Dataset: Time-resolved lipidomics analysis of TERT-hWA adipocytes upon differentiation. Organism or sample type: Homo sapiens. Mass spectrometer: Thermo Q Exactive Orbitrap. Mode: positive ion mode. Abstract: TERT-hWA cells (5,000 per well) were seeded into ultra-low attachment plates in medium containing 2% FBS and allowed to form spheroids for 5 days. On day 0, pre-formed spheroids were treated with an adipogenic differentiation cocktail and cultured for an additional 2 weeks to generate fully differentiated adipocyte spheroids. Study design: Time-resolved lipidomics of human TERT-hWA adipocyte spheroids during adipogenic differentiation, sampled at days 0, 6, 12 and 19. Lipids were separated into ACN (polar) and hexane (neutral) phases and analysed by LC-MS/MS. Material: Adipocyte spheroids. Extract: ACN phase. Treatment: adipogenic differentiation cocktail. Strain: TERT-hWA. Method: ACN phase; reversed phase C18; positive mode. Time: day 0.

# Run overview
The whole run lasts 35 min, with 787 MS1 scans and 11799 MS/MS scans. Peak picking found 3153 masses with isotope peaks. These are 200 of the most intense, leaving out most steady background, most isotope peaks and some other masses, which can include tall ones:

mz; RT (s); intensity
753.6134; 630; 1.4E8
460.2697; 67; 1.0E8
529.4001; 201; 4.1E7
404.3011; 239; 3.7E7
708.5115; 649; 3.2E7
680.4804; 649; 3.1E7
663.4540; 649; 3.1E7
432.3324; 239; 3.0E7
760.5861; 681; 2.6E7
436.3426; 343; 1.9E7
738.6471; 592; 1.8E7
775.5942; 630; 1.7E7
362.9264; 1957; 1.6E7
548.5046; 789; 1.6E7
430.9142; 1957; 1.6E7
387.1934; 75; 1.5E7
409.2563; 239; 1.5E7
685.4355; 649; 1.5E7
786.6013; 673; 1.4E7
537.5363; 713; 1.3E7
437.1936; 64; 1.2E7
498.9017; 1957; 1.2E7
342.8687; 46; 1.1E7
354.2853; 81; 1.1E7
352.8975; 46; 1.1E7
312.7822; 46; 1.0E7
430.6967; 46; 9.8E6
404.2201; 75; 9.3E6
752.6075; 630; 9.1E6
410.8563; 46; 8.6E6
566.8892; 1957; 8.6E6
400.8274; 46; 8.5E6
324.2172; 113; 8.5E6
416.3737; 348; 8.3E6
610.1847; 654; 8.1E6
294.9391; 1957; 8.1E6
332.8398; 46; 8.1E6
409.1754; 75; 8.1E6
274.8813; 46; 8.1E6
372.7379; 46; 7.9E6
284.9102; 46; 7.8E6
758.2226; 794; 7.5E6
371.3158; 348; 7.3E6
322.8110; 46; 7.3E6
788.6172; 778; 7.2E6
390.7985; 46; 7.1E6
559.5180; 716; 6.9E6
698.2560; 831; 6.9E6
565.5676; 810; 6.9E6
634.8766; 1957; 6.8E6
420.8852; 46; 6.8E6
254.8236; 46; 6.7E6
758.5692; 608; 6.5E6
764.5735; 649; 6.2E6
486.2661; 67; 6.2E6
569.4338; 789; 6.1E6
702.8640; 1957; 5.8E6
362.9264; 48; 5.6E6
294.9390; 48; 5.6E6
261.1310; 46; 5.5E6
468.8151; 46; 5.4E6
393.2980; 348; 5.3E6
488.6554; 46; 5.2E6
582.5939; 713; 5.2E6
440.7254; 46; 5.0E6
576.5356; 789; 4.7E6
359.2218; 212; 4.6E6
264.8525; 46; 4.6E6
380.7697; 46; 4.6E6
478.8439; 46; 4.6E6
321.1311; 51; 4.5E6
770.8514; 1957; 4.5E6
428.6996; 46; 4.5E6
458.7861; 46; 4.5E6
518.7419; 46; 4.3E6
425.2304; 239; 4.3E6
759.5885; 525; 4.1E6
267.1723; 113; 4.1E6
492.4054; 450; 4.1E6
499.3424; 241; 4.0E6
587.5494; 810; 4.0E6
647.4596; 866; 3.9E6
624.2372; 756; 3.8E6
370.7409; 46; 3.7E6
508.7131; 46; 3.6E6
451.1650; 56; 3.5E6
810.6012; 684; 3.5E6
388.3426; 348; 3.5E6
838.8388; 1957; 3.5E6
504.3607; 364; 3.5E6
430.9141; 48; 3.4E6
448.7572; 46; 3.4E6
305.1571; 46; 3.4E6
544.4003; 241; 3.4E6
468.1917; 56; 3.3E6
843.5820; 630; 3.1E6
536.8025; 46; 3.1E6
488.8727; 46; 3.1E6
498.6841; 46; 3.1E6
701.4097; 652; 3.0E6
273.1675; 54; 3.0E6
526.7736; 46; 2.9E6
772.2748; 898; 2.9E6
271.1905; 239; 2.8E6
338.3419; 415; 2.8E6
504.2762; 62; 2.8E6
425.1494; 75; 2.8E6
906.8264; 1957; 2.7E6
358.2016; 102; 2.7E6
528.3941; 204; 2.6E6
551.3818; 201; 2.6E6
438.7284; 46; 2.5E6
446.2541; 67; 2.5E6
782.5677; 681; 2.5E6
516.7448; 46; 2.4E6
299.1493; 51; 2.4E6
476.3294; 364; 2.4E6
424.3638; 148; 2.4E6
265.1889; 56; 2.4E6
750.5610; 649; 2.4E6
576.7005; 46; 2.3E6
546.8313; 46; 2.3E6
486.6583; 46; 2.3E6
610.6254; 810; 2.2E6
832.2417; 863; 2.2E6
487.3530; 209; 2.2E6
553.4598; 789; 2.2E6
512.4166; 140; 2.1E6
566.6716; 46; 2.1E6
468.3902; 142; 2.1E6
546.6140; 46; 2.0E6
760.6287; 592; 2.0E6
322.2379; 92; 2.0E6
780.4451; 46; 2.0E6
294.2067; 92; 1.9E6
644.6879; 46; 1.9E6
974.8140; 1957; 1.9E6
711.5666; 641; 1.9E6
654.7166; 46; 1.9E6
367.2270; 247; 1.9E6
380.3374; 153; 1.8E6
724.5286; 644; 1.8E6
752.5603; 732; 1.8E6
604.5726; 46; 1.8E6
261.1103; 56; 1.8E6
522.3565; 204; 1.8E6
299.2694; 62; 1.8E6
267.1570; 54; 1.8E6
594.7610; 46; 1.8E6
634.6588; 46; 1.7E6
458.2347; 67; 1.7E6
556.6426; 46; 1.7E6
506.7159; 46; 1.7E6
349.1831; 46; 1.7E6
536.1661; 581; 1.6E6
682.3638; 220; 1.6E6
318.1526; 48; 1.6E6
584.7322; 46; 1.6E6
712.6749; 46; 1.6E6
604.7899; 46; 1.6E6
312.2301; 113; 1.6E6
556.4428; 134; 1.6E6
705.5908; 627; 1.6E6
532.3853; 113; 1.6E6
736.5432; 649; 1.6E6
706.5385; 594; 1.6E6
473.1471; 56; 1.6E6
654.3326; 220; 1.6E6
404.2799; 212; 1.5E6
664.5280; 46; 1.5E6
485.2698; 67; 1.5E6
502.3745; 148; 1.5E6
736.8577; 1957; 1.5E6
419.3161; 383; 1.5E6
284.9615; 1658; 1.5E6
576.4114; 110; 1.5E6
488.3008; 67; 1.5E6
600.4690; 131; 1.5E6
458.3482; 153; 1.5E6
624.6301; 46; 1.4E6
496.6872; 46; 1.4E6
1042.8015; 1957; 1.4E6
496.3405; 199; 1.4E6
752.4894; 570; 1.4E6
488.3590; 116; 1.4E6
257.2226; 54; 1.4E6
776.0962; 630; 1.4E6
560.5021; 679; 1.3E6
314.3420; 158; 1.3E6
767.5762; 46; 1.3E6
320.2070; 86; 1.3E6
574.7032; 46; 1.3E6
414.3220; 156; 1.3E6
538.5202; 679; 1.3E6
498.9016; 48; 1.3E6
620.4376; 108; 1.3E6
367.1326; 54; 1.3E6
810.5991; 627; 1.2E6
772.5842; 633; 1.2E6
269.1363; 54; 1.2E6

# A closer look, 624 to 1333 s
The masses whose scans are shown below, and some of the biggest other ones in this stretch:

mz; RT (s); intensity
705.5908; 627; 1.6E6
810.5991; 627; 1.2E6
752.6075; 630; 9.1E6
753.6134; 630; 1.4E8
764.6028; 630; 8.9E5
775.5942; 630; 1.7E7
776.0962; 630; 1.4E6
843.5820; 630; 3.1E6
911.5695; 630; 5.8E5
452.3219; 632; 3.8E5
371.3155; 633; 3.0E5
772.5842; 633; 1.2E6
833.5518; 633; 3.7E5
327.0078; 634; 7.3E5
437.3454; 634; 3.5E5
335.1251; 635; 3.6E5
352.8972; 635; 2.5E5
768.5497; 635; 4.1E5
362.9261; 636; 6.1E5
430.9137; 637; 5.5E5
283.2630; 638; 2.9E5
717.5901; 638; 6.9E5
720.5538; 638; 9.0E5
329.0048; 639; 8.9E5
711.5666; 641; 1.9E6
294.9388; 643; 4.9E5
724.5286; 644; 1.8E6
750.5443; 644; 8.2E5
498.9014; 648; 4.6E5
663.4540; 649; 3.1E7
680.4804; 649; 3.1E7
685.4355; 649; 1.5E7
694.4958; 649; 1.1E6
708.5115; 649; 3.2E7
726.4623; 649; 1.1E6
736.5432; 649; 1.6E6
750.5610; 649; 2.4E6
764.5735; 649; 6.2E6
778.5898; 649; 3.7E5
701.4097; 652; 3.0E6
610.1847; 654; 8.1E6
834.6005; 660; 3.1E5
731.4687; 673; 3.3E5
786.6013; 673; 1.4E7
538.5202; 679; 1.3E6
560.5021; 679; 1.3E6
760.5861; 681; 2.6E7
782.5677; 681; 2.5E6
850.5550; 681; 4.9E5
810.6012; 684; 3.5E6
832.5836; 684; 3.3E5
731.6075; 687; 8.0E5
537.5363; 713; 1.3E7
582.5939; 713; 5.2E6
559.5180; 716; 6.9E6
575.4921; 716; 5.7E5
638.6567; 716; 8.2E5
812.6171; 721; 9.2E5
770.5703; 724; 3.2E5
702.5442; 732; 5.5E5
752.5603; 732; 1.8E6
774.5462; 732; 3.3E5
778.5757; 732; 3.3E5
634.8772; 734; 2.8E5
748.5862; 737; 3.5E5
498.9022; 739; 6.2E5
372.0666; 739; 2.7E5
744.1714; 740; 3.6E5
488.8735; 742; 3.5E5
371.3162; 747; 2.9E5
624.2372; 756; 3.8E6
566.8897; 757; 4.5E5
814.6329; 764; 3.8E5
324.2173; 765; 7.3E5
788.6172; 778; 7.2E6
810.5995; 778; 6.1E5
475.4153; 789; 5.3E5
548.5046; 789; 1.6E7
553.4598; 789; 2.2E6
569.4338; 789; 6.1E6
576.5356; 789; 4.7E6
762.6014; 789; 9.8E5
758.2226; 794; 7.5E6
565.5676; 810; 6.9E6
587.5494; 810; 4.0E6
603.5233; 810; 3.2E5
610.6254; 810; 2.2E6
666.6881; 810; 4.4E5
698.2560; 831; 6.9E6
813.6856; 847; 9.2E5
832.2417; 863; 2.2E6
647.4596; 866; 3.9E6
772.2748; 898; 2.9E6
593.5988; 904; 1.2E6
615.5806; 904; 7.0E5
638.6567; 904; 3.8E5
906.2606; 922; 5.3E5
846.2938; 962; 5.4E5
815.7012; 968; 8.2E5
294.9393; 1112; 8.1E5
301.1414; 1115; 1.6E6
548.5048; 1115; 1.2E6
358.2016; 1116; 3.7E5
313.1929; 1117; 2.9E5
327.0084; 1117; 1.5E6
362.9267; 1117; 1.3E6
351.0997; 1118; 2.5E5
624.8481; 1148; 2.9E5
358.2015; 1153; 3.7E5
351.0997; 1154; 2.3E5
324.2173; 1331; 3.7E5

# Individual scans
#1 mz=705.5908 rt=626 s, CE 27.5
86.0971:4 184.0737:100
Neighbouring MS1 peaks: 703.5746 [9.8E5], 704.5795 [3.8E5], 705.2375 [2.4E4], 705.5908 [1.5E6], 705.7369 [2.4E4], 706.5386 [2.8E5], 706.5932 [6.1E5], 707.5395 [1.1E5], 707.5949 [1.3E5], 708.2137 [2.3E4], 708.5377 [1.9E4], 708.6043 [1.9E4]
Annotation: [M+H]+ of SM 34:0;O2, C39H81N2O6P (rule-based lipid annotation).
Fragment ions:
86.0971 C5H12N+
184.0737 C5H15NO4P+

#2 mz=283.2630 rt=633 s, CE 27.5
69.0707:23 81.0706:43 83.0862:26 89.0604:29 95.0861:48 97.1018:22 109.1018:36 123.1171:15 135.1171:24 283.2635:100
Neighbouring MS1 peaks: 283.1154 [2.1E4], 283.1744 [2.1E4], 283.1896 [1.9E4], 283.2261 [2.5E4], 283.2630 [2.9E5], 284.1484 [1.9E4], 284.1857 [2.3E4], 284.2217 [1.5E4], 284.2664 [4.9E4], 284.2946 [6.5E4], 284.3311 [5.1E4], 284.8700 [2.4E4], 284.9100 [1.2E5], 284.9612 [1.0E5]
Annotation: Ion C18H35O2+, likely [M+H]+ of C18H34O2; structure open. Estimated probability 0.79.
Fragment ions:
69.0707 C5H9+
81.0706 C6H9+
83.0862 C6H11+
95.0861 C7H11+
97.1018 C7H13+
109.1018 C8H13+
123.1171 C9H15+
135.1171 C10H15+
283.2635 C18H35O2+ precursor

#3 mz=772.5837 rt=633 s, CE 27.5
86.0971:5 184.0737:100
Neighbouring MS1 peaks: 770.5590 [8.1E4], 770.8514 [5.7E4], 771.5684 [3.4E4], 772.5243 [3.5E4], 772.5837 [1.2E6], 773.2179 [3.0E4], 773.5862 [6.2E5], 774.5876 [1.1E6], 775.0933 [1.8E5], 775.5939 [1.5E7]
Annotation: Ion formula C43H83NO8P+; adduct and structure open. Estimated probability 1.00. Class: Glycerophospholipids.
Fragment ions:
86.0971 C5H12N+
184.0737 C5H15NO4P+

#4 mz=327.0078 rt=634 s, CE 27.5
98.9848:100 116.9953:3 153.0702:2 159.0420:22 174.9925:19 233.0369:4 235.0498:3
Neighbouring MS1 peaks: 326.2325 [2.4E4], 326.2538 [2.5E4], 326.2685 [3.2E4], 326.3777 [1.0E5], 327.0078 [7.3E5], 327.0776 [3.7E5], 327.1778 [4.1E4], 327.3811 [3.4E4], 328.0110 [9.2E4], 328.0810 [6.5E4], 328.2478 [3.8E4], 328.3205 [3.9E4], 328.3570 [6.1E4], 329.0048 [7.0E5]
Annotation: Best ion formula, uncertain: C9H19Cl3O4P+.

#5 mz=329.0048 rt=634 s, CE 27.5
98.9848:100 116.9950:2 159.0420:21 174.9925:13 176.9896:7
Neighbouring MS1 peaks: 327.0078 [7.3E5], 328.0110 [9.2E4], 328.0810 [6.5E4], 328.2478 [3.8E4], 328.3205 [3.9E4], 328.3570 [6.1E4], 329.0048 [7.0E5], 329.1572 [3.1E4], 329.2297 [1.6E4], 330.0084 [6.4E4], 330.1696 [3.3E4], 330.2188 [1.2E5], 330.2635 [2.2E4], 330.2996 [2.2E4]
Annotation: Best ion formula, uncertain: C9H19Cl3O4P+. The selected precursor is its M+2 isotope peak.

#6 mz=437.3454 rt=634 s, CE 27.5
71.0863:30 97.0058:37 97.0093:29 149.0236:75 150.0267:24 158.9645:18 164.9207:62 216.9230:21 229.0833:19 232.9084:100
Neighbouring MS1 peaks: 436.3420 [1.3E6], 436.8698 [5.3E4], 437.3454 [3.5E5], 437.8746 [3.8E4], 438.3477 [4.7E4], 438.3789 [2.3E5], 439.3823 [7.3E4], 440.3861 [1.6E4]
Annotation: Ion formula C26H46NO4+; adduct and structure open. The selected precursor is its M+1 isotope peak.

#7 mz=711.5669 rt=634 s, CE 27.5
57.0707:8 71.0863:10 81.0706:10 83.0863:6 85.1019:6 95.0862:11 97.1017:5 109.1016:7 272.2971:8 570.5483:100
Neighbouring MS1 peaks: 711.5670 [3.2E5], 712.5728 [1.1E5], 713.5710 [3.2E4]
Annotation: Losses from the precursor: C2H8NO4P to 570.5483. By mass alone: 109.1016 C8H13+, 97.1017 C7H13+, 95.0862 C7H11+, 85.1019 C6H13+, 81.0706 C6H9+.

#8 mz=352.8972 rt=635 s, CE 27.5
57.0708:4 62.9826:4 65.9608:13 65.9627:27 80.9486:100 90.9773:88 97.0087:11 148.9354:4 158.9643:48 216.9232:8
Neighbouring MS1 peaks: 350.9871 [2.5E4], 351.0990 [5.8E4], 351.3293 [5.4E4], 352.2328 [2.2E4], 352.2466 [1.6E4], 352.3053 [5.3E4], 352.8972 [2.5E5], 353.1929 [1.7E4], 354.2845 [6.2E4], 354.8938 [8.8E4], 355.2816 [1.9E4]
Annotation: Reads as inorganic or metal-containing ion. Estimated probability 0.80.

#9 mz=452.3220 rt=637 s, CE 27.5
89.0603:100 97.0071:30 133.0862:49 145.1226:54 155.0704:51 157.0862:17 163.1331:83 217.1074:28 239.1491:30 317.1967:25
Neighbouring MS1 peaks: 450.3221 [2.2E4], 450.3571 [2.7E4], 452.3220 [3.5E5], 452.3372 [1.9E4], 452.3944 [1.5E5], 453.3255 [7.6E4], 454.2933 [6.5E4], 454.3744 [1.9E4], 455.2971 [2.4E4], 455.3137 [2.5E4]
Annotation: Likely Bis[2-(2-butoxyethoxy)ethyl] hexandioate, CCCCOCCOCCOC(=O)CCCCC(=O)OCCOCCOCCCC (C22H42O8, [M+NH4]+). Estimated probability 0.71.
Possible structures for C22H42O8 [M+NH4]+ (probability):
Bis[2-(2-butoxyethoxy)ethyl] hexandioate, CCCCOCCOCCOC(=O)CCCCC(=O)OCCOCCOCCCC 0.71
not listed 0.29
Fragment ions:
89.0603 C4H9O2+
133.0862 C6H13O3+
145.1226 C8H17O2+
155.0704 C8H11O3+
157.0862 C8H13O3+
163.1331 C8H19O3+
217.1074 C10H17O5+
239.1491 C10H23O6+

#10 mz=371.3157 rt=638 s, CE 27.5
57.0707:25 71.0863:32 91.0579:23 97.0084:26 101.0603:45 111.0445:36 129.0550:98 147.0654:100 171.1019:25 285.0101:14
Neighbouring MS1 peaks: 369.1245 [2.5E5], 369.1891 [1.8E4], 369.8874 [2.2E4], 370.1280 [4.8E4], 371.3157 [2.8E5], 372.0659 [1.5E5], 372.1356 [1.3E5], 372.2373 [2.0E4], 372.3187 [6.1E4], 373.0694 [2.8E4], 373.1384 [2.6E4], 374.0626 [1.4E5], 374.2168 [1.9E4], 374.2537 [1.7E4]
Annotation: Likely Di(2-ethylhexyl) adipate, CCCCC(CC)COC(=O)CCCCC(=O)OCC(CC)CCCC (C22H42O4, [M+H]+). Estimated probability 0.85. Class: Fatty Acyls.
Possible structures for C22H42O4 [M+H]+ (probability):
Di(2-ethylhexyl) adipate, CCCCC(CC)COC(=O)CCCCC(=O)OCC(CC)CCCC 0.85
not listed 0.15
Fragment ions:
57.0707 C4H9+
71.0863 C5H11+
101.0603 C5H9O2+
111.0445 C6H7O2+
129.0550 C6H9O3+
147.0654 C6H11O4+
171.1019 C9H15O3+

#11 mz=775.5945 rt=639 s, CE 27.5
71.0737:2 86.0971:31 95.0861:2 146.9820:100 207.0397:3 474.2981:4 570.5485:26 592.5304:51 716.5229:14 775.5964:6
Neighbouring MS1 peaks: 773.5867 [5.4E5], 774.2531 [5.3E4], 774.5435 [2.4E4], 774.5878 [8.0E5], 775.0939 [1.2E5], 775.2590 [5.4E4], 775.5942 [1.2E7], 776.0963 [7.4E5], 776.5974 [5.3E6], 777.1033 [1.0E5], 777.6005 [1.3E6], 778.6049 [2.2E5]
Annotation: Losses from the precursor: C3H9N to 716.5229. By mass alone: 86.0971 C5H12N+.

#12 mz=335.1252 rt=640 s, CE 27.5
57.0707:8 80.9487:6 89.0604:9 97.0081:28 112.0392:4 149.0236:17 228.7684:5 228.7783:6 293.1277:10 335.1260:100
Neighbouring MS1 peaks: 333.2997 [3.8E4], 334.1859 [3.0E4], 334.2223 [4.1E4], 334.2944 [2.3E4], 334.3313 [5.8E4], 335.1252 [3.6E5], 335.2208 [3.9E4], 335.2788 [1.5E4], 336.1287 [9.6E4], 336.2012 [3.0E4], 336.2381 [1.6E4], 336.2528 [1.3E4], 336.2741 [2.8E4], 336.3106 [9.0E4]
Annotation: Ion formula C19H20NaO4+; adduct and structure open. This ion alone may not settle the call.

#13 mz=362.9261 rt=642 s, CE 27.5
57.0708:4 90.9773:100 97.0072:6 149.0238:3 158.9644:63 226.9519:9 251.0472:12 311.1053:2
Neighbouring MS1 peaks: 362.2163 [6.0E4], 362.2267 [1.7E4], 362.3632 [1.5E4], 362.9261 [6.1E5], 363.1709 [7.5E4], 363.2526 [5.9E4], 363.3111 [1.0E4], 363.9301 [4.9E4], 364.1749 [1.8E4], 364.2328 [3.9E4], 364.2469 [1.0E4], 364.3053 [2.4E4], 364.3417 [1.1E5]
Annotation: Reads as salt cluster ion. Estimated probability 0.94.

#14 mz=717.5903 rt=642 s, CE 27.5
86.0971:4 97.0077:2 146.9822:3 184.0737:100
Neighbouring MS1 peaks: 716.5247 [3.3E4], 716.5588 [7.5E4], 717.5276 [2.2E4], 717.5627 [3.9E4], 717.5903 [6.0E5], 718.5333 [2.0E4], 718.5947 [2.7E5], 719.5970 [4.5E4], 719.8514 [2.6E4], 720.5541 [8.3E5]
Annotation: A weak lead: SM 35:1;O2, C40H82N2O6P, [M]+. Estimated probability 0.53.
Fragment ions:
86.0971 C5H12N+
184.0737 C5H15NO4P+

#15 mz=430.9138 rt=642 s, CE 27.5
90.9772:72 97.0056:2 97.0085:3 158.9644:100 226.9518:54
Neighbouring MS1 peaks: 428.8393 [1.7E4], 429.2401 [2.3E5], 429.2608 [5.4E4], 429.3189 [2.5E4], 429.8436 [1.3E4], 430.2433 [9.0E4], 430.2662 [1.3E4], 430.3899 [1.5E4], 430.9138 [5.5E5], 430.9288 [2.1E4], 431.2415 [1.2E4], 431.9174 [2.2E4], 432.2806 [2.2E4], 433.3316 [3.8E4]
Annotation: Reads as salt cluster ion. Estimated probability 0.84.

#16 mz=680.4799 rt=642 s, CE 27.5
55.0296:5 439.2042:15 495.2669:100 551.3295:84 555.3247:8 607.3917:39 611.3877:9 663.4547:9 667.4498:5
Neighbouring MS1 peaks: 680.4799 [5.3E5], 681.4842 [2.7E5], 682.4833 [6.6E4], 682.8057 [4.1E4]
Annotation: [M+NH4]+ of C42H63O4P; best candidate, uncertain: Tris(2,4-di-tert-butylphenyl)phosphate, CC(C)(C)c1ccc(OP(=O)(Oc2ccc(C(C)(C)C)cc2C(C)(C)C)Oc2ccc(C(C)(C)C)cc2C(C)(C)C)c(C(C)(C)C)c1. Estimated probability 0.64. Class: Organic phosphoric acids and derivatives.
Possible structures for C42H63O4P [M+NH4]+ (probability):
Tris(2,4-di-tert-butylphenyl)phosphate, CC(C)(C)c1ccc(OP(=O)(Oc2ccc(C(C)(C)C)cc2C(C)(C)C)Oc2ccc(C(C)(C)C)cc2C(C)(C)C)c(C(C)(C)C)c1 0.64
not listed 0.36
Fragment ions:
439.2042 C26H32O4P+
495.2669 C30H40O4P+
551.3295 C34H48O4P+
607.3917 C38H56O4P+
663.4547 C42H64O4P+

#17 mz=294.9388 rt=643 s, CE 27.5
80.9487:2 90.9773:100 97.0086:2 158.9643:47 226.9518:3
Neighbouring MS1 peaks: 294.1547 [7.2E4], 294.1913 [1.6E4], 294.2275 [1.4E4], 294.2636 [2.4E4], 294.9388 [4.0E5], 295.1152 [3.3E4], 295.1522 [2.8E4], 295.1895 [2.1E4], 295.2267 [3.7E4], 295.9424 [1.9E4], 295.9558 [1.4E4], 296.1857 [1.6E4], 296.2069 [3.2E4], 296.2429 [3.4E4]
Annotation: Reads as salt cluster ion. Estimated probability 0.80.

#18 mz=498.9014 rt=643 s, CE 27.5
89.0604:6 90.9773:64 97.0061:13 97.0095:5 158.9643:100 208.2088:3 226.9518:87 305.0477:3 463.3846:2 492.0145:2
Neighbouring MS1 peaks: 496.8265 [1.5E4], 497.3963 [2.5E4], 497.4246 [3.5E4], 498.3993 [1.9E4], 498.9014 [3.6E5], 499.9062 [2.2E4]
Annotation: Reads as salt cluster ion. Estimated probability 0.96.

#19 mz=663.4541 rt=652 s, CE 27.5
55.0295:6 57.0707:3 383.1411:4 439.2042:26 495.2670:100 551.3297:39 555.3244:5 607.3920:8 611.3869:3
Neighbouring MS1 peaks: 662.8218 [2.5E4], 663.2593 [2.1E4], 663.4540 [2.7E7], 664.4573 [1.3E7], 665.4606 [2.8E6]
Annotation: Elutes with scan 16, and together they fit one molecule, C42H63O4P, as [M+NH4]+ there and [M+H]+ here. Level 2: Tris(2,4-di-tert-butylphenyl)phosphate | C42H63O4P | [M+H]+ | CC(C)(C)c1ccc(OP(=O)(Oc2ccc(C(C)(C)C)cc2C(C)(C)C)Oc2ccc(C(C)(C)C)cc2C(C)(C)C)c(C(C)(C)C)c1. Compound class: Organic acids and derivatives / Organic phosphoric acids and derivatives.
Fragment ions:
383.1411 C22H24O4P+
439.2042 C26H32O4P+
495.2670 C30H40O4P+
551.3297 C34H48O4P+
607.3920 C38H56O4P+

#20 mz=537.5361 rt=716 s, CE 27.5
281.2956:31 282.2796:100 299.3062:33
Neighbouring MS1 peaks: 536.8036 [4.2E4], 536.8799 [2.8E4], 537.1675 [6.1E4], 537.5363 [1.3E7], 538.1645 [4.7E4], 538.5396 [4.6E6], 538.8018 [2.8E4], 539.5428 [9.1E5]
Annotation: Likely N-[2-(hexadecanoylamino)ethyl]hexadecanamide, CCCCCCCCCCCCCCCC(=O)NCCNC(=O)CCCCCCCCCCCCCCC or a close isomer (C34H68N2O2, [M+H]+). Estimated probability 0.73. Class: Fatty Acyls.
Fragment ions:
281.2956 C18H37N2+
282.2796 C18H36NO+
299.3062 C18H39N2O+

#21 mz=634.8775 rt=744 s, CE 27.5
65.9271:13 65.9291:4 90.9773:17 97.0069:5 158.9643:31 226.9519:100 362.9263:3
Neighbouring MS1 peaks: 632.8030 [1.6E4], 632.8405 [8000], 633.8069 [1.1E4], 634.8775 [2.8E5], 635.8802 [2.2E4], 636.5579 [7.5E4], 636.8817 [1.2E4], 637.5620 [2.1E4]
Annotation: Reads as salt cluster ion. Estimated probability 0.80.

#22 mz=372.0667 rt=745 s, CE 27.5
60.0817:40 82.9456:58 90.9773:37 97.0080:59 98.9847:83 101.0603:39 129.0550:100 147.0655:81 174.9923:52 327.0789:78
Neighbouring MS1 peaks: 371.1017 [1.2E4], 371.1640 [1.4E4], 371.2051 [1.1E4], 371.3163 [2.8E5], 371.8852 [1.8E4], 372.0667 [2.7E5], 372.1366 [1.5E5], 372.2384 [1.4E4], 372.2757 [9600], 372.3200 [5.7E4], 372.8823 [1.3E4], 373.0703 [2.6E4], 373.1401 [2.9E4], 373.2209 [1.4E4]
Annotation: Ranked ion formulas (unconfirmed): C15H19NO6PS+, score 0.44; C16H19ClNO5S+, score 0.18. By mass alone: 147.0655 C6H11O4+, 129.0550 C6H9O3+, 101.0603 C5H9O2+.

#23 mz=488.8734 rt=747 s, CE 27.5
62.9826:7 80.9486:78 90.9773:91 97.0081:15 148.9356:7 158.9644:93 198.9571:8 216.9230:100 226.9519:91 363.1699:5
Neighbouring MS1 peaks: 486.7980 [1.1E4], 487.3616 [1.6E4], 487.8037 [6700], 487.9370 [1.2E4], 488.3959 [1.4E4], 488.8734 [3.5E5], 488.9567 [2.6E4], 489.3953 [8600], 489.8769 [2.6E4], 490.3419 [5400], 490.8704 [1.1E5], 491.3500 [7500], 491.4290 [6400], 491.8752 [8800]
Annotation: Reads as inorganic or metal-containing ion. Estimated probability 0.80.

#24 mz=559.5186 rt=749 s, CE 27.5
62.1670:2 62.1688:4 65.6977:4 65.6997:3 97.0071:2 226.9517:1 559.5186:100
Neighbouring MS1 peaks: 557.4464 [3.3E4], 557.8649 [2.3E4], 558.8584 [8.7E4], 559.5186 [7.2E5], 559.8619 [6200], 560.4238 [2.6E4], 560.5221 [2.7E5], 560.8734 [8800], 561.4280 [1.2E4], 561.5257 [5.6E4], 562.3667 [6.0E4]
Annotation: This mass peaks at the same time as that of scan 20, and together they fit one molecule, C34H68N2O2, as [M+H]+ there and [M+Na]+ here. So this ion is probably C34H68N2NaO2+.

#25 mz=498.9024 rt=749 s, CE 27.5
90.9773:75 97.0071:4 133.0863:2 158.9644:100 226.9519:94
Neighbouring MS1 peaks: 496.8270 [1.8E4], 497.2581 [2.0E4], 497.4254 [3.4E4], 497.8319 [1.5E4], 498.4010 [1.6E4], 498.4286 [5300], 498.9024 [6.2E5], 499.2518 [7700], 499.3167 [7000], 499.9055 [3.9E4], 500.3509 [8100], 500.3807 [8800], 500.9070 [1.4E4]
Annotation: Reads as salt cluster ion. Estimated probability 0.96.

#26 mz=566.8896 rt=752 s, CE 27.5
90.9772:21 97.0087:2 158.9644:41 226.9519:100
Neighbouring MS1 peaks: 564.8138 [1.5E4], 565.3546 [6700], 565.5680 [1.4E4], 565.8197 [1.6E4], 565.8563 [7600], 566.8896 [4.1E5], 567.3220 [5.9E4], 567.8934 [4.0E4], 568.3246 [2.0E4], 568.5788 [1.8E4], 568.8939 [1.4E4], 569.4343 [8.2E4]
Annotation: Reads as salt cluster ion. Estimated probability 0.80.

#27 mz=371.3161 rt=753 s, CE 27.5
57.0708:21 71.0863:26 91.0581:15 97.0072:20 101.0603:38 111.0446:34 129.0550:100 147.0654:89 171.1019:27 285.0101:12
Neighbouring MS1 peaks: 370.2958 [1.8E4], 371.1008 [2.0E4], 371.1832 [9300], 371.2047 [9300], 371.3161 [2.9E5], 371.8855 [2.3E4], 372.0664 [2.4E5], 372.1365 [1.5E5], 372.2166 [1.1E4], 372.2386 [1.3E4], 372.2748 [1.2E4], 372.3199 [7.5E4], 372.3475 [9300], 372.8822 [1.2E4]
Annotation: Likely Di(2-ethylhexyl) adipate, CCCCC(CC)COC(=O)CCCCC(=O)OCC(CC)CCCC (C22H42O4, [M+H]+). Estimated probability 0.87. Class: Fatty Acyls.
Possible structures for C22H42O4 [M+H]+ (probability):
Di(2-ethylhexyl) adipate, CCCCC(CC)COC(=O)CCCCC(=O)OCC(CC)CCCC 0.87
not listed 0.13
Fragment ions:
57.0708 C4H9+
71.0863 C5H11+
101.0603 C5H9O2+
111.0446 C6H7O2+
129.0550 C6H9O3+
147.0654 C6H11O4+
171.1019 C9H15O3+

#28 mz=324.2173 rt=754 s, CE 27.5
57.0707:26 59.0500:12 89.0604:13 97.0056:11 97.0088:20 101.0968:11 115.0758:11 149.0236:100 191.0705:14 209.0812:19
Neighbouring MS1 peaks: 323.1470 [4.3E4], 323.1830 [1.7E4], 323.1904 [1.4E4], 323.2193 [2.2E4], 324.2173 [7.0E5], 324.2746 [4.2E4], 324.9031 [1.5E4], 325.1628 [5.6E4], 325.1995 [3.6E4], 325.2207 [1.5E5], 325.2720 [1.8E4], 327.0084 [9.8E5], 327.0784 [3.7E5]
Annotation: Ion C18H30NO4+, likely [M+NH4]+ of C18H26O4; structure open. Estimated probability 0.71. Class: Benzene and substituted derivatives.
Possible structures for C18H26O4 [M+NH4]+ (probability):
2-O-heptyl 1-O-propyl benzene-1,2-dicarboxylate, CCCCCCCOC(=O)c1ccccc1C(=O)OCCC 0.16
CCCOC(=O)c1ccccc1C(=O)OC(C(C)C)C(C)C 0.06
4-O-heptyl 1-O-propyl benzene-1,4-dicarboxylate, CCCCCCCOC(=O)c1ccc(C(=O)OCCC)cc1 0.05
3-O-heptyl 1-O-propyl benzene-1,3-dicarboxylate, CCCCCCCOC(=O)c1cccc(C(=O)OCCC)c1 0.03
not listed 0.70
Fragment ions:
57.0707 C4H9+
59.0500 C3H7O+
101.0968 C6H13O+
115.0758 C6H11O2+
149.0236 C8H5O3+
209.0812 C11H13O4+

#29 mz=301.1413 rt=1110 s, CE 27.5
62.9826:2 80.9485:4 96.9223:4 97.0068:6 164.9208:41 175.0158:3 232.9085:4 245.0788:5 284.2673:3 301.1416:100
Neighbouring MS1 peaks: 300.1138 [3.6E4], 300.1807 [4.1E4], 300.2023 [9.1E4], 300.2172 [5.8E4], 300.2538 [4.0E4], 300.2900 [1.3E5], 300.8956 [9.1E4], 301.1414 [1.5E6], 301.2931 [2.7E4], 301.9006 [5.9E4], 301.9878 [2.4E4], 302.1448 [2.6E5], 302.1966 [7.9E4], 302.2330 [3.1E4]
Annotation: Best ion formula, uncertain: C16H22NaO4+. A better scan would help confirm this.

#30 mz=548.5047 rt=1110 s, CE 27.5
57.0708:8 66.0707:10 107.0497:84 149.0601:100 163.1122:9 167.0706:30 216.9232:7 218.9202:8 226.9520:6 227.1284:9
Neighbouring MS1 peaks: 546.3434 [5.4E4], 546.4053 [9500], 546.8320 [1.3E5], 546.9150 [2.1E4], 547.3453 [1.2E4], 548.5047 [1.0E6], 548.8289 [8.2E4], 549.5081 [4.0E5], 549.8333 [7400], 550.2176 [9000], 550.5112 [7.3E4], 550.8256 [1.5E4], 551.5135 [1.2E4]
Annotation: Likely Irganox 1076, CCCCCCCCCCCCCCCCCCOC(=O)CCc1cc(C(C)(C)C)c(O)c(C(C)(C)C)c1 or a close isomer (C35H62O3, [M+NH4]+). Estimated probability 0.83. Class: Fatty Acyls.
Fragment ions:
57.0708 C4H9+
107.0497 C7H7O+
149.0601 C9H9O2+
163.1122 C11H15O+
167.0706 C9H11O3+

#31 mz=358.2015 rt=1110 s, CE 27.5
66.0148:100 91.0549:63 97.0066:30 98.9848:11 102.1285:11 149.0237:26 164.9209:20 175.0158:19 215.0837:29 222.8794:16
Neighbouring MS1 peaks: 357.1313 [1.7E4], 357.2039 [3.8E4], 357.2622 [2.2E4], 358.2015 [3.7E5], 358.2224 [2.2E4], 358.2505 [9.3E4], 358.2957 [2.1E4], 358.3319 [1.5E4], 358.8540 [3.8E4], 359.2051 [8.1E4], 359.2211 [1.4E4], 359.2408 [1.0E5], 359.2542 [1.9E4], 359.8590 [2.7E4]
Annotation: Best ion formula, uncertain: C21H28NO4+. A better scan would help confirm this. Some main peaks are unassigned, so the spectrum may be mixed.

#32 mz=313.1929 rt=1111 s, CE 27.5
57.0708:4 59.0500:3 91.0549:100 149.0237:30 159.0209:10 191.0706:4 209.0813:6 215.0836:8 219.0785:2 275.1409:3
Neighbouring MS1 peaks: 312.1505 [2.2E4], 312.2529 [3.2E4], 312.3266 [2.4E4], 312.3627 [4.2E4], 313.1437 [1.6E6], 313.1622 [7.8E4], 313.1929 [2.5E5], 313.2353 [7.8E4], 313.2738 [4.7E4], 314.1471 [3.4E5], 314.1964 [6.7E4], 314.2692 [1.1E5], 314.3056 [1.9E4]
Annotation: Ranked ion formulas (unconfirmed): C17H30O3P+, score 0.30. By mass alone: 91.0549 C7H7+. Commonly read as 91.0549 (benzyl or tropylium), though other structures fit. The spectrum may be mixed.

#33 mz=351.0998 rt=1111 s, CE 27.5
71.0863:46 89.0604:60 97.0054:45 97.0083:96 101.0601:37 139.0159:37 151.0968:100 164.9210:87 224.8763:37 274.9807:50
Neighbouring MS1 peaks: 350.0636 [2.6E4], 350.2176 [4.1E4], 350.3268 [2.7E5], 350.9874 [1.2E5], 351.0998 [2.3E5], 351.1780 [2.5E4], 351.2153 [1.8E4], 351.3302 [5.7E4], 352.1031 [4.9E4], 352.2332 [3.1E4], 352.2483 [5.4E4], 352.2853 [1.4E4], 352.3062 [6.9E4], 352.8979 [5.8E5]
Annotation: Ion formula C19H20KO4+; adduct and structure open. This ion alone may not settle the call. The spectrum may be mixed.

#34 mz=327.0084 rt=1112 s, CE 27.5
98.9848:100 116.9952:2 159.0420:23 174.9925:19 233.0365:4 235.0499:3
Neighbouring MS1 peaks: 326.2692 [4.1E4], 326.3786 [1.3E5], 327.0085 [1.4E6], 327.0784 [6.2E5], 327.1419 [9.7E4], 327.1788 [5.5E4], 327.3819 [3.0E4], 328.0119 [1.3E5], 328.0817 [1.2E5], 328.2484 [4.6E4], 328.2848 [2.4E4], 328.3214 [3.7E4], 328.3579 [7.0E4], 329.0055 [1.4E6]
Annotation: Best ion formula, uncertain: C9H19Cl3O4P+.

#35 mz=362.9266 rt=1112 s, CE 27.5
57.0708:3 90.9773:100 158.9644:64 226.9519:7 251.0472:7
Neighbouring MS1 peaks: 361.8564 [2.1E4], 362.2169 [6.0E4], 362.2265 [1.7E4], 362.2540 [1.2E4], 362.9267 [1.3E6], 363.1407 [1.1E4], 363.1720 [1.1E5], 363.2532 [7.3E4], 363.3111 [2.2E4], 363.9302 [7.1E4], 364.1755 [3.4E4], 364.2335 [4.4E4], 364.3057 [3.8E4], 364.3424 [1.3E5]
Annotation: Reads as salt cluster ion. Estimated probability 0.94.

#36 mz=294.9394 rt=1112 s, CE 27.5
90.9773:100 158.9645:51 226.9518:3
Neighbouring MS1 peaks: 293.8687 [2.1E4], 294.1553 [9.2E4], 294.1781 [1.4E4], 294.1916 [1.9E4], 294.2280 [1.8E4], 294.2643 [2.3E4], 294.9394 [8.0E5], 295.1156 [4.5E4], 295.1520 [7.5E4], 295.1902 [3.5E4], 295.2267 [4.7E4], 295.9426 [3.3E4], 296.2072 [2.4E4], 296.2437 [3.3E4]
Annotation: Reads as salt cluster ion. Estimated probability 0.80.

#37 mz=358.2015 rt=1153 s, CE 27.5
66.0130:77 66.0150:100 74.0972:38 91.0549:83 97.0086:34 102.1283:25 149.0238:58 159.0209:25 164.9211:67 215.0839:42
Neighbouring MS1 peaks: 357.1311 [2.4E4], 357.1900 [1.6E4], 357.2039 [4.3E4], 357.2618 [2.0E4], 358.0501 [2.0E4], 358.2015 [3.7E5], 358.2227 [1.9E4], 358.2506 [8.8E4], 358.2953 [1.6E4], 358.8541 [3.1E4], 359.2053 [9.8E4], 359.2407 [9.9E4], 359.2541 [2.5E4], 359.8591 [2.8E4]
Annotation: Best ion formula, uncertain: C21H28NO4+. A better scan would help confirm this. Some main peaks are unassigned, so the spectrum may be mixed.

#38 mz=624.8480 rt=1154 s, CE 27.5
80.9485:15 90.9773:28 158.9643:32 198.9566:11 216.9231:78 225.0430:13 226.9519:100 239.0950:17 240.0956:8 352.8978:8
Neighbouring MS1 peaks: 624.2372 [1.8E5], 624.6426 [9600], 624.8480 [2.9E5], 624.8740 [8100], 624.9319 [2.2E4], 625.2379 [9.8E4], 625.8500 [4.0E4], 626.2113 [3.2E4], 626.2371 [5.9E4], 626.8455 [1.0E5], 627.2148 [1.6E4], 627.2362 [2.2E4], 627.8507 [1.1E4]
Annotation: Reads as inorganic or metal-containing ion. Estimated probability 0.80.

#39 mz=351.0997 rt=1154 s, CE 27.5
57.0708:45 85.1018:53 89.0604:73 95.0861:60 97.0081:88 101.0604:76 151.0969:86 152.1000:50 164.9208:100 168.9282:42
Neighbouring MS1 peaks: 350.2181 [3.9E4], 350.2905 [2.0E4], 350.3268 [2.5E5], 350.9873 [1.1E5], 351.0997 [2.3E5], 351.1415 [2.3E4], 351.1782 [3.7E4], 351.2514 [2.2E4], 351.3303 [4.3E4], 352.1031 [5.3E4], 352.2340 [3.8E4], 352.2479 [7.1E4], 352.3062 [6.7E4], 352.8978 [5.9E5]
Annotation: Ion formula C19H20KO4+; adduct and structure open. This ion alone may not settle the call. The spectrum may be mixed.

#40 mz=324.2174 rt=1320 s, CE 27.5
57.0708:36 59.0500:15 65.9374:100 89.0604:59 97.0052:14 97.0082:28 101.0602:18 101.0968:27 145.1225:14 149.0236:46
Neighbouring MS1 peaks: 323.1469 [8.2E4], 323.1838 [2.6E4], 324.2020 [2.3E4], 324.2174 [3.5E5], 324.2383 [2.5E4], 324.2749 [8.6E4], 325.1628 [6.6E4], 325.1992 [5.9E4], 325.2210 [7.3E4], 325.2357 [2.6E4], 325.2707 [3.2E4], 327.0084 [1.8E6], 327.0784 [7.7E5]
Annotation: Best ion formula, uncertain: C18H30NO4+. Estimated probability 0.78.
Fragment ions:
57.0708 C4H9+
59.0500 C3H7O+
101.0602 C5H9O2+
101.0968 C6H13O+
145.1225 C8H17O2+
149.0236 C8H5O3+

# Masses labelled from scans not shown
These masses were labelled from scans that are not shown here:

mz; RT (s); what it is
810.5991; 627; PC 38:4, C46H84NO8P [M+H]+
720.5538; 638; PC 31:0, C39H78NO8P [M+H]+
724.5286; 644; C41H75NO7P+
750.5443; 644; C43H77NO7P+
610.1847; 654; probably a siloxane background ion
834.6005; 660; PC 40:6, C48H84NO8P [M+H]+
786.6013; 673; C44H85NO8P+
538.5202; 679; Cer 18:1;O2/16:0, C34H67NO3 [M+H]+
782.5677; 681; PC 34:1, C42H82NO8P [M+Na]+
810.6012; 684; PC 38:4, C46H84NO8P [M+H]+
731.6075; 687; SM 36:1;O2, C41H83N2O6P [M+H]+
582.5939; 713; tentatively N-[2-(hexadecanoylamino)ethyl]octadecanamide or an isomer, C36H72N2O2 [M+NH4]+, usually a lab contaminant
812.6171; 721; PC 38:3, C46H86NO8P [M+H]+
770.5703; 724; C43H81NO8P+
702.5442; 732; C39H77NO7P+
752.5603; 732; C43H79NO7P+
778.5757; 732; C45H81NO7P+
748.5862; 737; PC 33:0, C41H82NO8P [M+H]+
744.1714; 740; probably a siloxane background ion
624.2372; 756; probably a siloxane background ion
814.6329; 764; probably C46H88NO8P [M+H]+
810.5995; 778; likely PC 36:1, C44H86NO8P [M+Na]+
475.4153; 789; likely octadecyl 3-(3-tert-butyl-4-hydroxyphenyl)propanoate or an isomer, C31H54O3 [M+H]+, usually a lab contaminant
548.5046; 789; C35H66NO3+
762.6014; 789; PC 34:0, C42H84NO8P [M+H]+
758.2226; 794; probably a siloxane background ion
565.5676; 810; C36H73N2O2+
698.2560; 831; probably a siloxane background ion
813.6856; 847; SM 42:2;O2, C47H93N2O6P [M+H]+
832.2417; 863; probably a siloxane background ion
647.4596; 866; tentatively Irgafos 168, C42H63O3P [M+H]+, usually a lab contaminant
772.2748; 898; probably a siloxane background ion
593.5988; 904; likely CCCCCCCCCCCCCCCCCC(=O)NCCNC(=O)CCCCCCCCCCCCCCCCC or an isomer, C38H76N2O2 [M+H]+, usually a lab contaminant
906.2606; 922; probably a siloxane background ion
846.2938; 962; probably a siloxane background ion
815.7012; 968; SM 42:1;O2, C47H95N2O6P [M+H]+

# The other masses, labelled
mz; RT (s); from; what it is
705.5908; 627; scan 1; SM 34:0;O2, C39H81N2O6P [M+H]+
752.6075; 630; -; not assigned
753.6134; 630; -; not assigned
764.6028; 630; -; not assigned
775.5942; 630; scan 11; not assigned
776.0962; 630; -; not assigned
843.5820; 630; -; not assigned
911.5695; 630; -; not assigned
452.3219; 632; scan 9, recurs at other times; likely Bis[2-(2-butoxyethoxy)ethyl] hexandioate, C22H42O8 [M+NH4]+, usually a lab contaminant (perhaps background, or a peak's tail)
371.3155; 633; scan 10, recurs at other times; likely Di(2-ethylhexyl) adipate, C22H42O4 [M+H]+, usually a lab contaminant (perhaps background, or a peak's tail)
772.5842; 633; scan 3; C43H83NO8P+
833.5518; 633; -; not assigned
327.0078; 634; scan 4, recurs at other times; tentatively C9H19Cl3O4P+ (perhaps background, or a peak's tail)
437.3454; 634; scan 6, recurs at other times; perhaps an isotope peak of C26H46NO4+ (perhaps background, or a peak's tail)
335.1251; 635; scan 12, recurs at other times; probably C19H20NaO4+ (perhaps background, or a peak's tail)
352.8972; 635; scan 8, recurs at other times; probably an inorganic or metal-containing ion (perhaps background, or a peak's tail)
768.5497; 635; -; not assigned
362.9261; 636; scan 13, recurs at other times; probably a salt cluster ion (perhaps background, or a peak's tail)
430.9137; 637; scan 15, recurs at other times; probably a salt cluster ion (perhaps background, or a peak's tail)
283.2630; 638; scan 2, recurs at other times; probably C18H34O2 [M+H]+ (perhaps background, or a peak's tail)
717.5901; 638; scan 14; tentatively SM 35:1;O2, C40H82N2O6P [M]+
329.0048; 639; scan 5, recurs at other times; perhaps an isotope peak of C9H19Cl3O4P+ (perhaps background, or a peak's tail)
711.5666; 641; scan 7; not assigned
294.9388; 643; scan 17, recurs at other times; probably a salt cluster ion (perhaps background, or a peak's tail)
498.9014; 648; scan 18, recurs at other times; probably a salt cluster ion (perhaps background, or a peak's tail)
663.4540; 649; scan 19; putatively Tris(2,4-di-tert-butylphenyl)phosphate, C42H63O4P [M+H]+, usually a lab contaminant
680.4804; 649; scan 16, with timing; probably [M+NH4]+ of the molecule that gives 663.4540 (putatively Tris(2,4-di-tert-butylphenyl)phosphate), usually a lab contaminant
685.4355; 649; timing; probably [M+Na]+ of the molecule that gives 663.4540 (putatively Tris(2,4-di-tert-butylphenyl)phosphate), usually a lab contaminant
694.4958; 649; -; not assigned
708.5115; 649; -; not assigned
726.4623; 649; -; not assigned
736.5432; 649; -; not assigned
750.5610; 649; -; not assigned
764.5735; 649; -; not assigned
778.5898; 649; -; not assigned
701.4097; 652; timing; probably [M+K]+ of the molecule that gives 663.4540 (putatively Tris(2,4-di-tert-butylphenyl)phosphate), usually a lab contaminant
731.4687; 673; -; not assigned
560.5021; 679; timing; probably [M+Na]+ of the molecule that gives 538.5202 (Cer 18:1;O2/16:0)
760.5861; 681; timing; probably [M+H]+ of the molecule that gives 782.5677 (PC 34:1)
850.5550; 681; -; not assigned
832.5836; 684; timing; probably [M+Na]+ of the molecule that gives 810.6012 (PC 38:4)
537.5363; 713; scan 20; likely N-[2-(hexadecanoylamino)ethyl]hexadecanamide or an isomer, C34H68N2O2 [M+H]+, usually a lab contaminant
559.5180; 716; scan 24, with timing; probably [M+Na]+ of the molecule that gives 537.5363 (likely N-[2-(hexadecanoylamino)ethyl]hexadecanamide or an isomer), usually a lab contaminant
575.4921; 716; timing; probably [M+K]+ of the molecule that gives 537.5363 (likely N-[2-(hexadecanoylamino)ethyl]hexadecanamide or an isomer), usually a lab contaminant
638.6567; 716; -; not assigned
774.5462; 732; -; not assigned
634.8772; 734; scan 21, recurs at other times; probably a salt cluster ion (perhaps background, or a peak's tail)
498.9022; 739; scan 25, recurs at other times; probably a salt cluster ion (perhaps background, or a peak's tail)
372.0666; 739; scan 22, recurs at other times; not assigned (perhaps background, or a peak's tail)
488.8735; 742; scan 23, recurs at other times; probably an inorganic or metal-containing ion (perhaps background, or a peak's tail)
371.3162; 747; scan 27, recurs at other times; likely Di(2-ethylhexyl) adipate, C22H42O4 [M+H]+, usually a lab contaminant (perhaps background, or a peak's tail)
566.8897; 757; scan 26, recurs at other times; probably a salt cluster ion (perhaps background, or a peak's tail)
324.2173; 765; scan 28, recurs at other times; probably C18H26O4 [M+NH4]+ (perhaps background, or a peak's tail)
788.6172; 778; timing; probably [M+H]+ of the molecule that gives 810.5995 (likely PC 36:1)
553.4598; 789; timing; probably [M+Na]+ of the molecule that gives 548.5046 (C35H62O3)
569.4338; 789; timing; probably [M+K]+ of the molecule that gives 548.5046 (C35H62O3)
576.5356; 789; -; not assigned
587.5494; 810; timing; probably [M+Na]+ of the molecule that gives 565.5676 (C36H72N2O2)
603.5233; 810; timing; probably [M+K]+ of the molecule that gives 565.5676 (C36H72N2O2)
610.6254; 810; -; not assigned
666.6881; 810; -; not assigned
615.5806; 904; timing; probably [M+Na]+ of the molecule that gives 593.5988 (C38H76N2O2), usually a lab contaminant
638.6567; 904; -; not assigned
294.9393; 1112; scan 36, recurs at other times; probably a salt cluster ion (perhaps background, or a peak's tail)
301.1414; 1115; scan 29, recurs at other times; tentatively C16H22NaO4+ (perhaps background, or a peak's tail)
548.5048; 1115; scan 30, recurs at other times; likely Irganox 1076 or an isomer, C35H62O3 [M+NH4]+, usually a lab contaminant (perhaps background, or a peak's tail)
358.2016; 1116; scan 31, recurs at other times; tentatively C21H28NO4+ (the spectrum may be mixed) (perhaps background, or a peak's tail)
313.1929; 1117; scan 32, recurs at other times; not assigned (perhaps background, or a peak's tail)
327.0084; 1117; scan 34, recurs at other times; tentatively C9H19Cl3O4P+ (perhaps background, or a peak's tail)
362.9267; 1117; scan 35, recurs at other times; probably a salt cluster ion (perhaps background, or a peak's tail)
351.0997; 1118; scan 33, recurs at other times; probably C19H20KO4+ (the spectrum may be mixed) (perhaps background, or a peak's tail)
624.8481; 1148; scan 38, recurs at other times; probably an inorganic or metal-containing ion (perhaps background, or a peak's tail)
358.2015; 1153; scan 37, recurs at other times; tentatively C21H28NO4+ (the spectrum may be mixed) (perhaps background, or a peak's tail)
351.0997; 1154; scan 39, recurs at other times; probably C19H20KO4+ (the spectrum may be mixed) (perhaps background, or a peak's tail)
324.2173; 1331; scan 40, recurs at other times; tentatively C18H30NO4+ (perhaps background, or a peak's tail)

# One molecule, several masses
- At 649 s, 4 masses probably come from one molecule, putatively Tris(2,4-di-tert-butylphenyl)phosphate (C42H63O4P), usually a lab contaminant: 663.4540 [M+H]+, 685.4355 [M+Na]+, 680.4804 [M+NH4]+ and 701.4097 [M+K]+.
- At 679 s, 2 masses probably come from one molecule, Cer 18:1;O2/16:0 (C34H67NO3): 538.5202 [M+H]+ and 560.5021 [M+Na]+.
- At 681 s, 2 masses probably come from one molecule, PC 34:1 (C42H82NO8P): 782.5677 [M+Na]+ and 760.5861 [M+H]+.
- At 684 s, 2 masses probably come from one molecule, PC 38:4 (C46H84NO8P): 810.6012 [M+H]+ and 832.5836 [M+Na]+.
- At 713 s, 3 masses probably come from one molecule, likely N-[2-(hexadecanoylamino)ethyl]hexadecanamide or an isomer (C34H68N2O2), usually a lab contaminant: 537.5363 [M+H]+, 559.5180 [M+Na]+ and 575.4921 [M+K]+.
- At 778 s, 2 masses probably come from one molecule, likely PC 36:1 (C44H86NO8P): 810.5995 [M+Na]+ and 788.6172 [M+H]+.
- At 789 s, 3 masses probably come from one molecule, C35H62O3: 548.5046 [M+NH4]+, 553.4598 [M+Na]+ and 569.4338 [M+K]+.
- At 810 s, 3 masses probably come from one molecule, C36H72N2O2: 565.5676 [M+H]+, 587.5494 [M+Na]+ and 603.5233 [M+K]+.
- At 904 s, 2 masses probably come from one molecule, likely CCCCCCCCCCCCCCCCCC(=O)NCCNC(=O)CCCCCCCCCCCCCCCCC or an isomer (C38H76N2O2), usually a lab contaminant: 593.5988 [M+H]+ and 615.5806 [M+Na]+.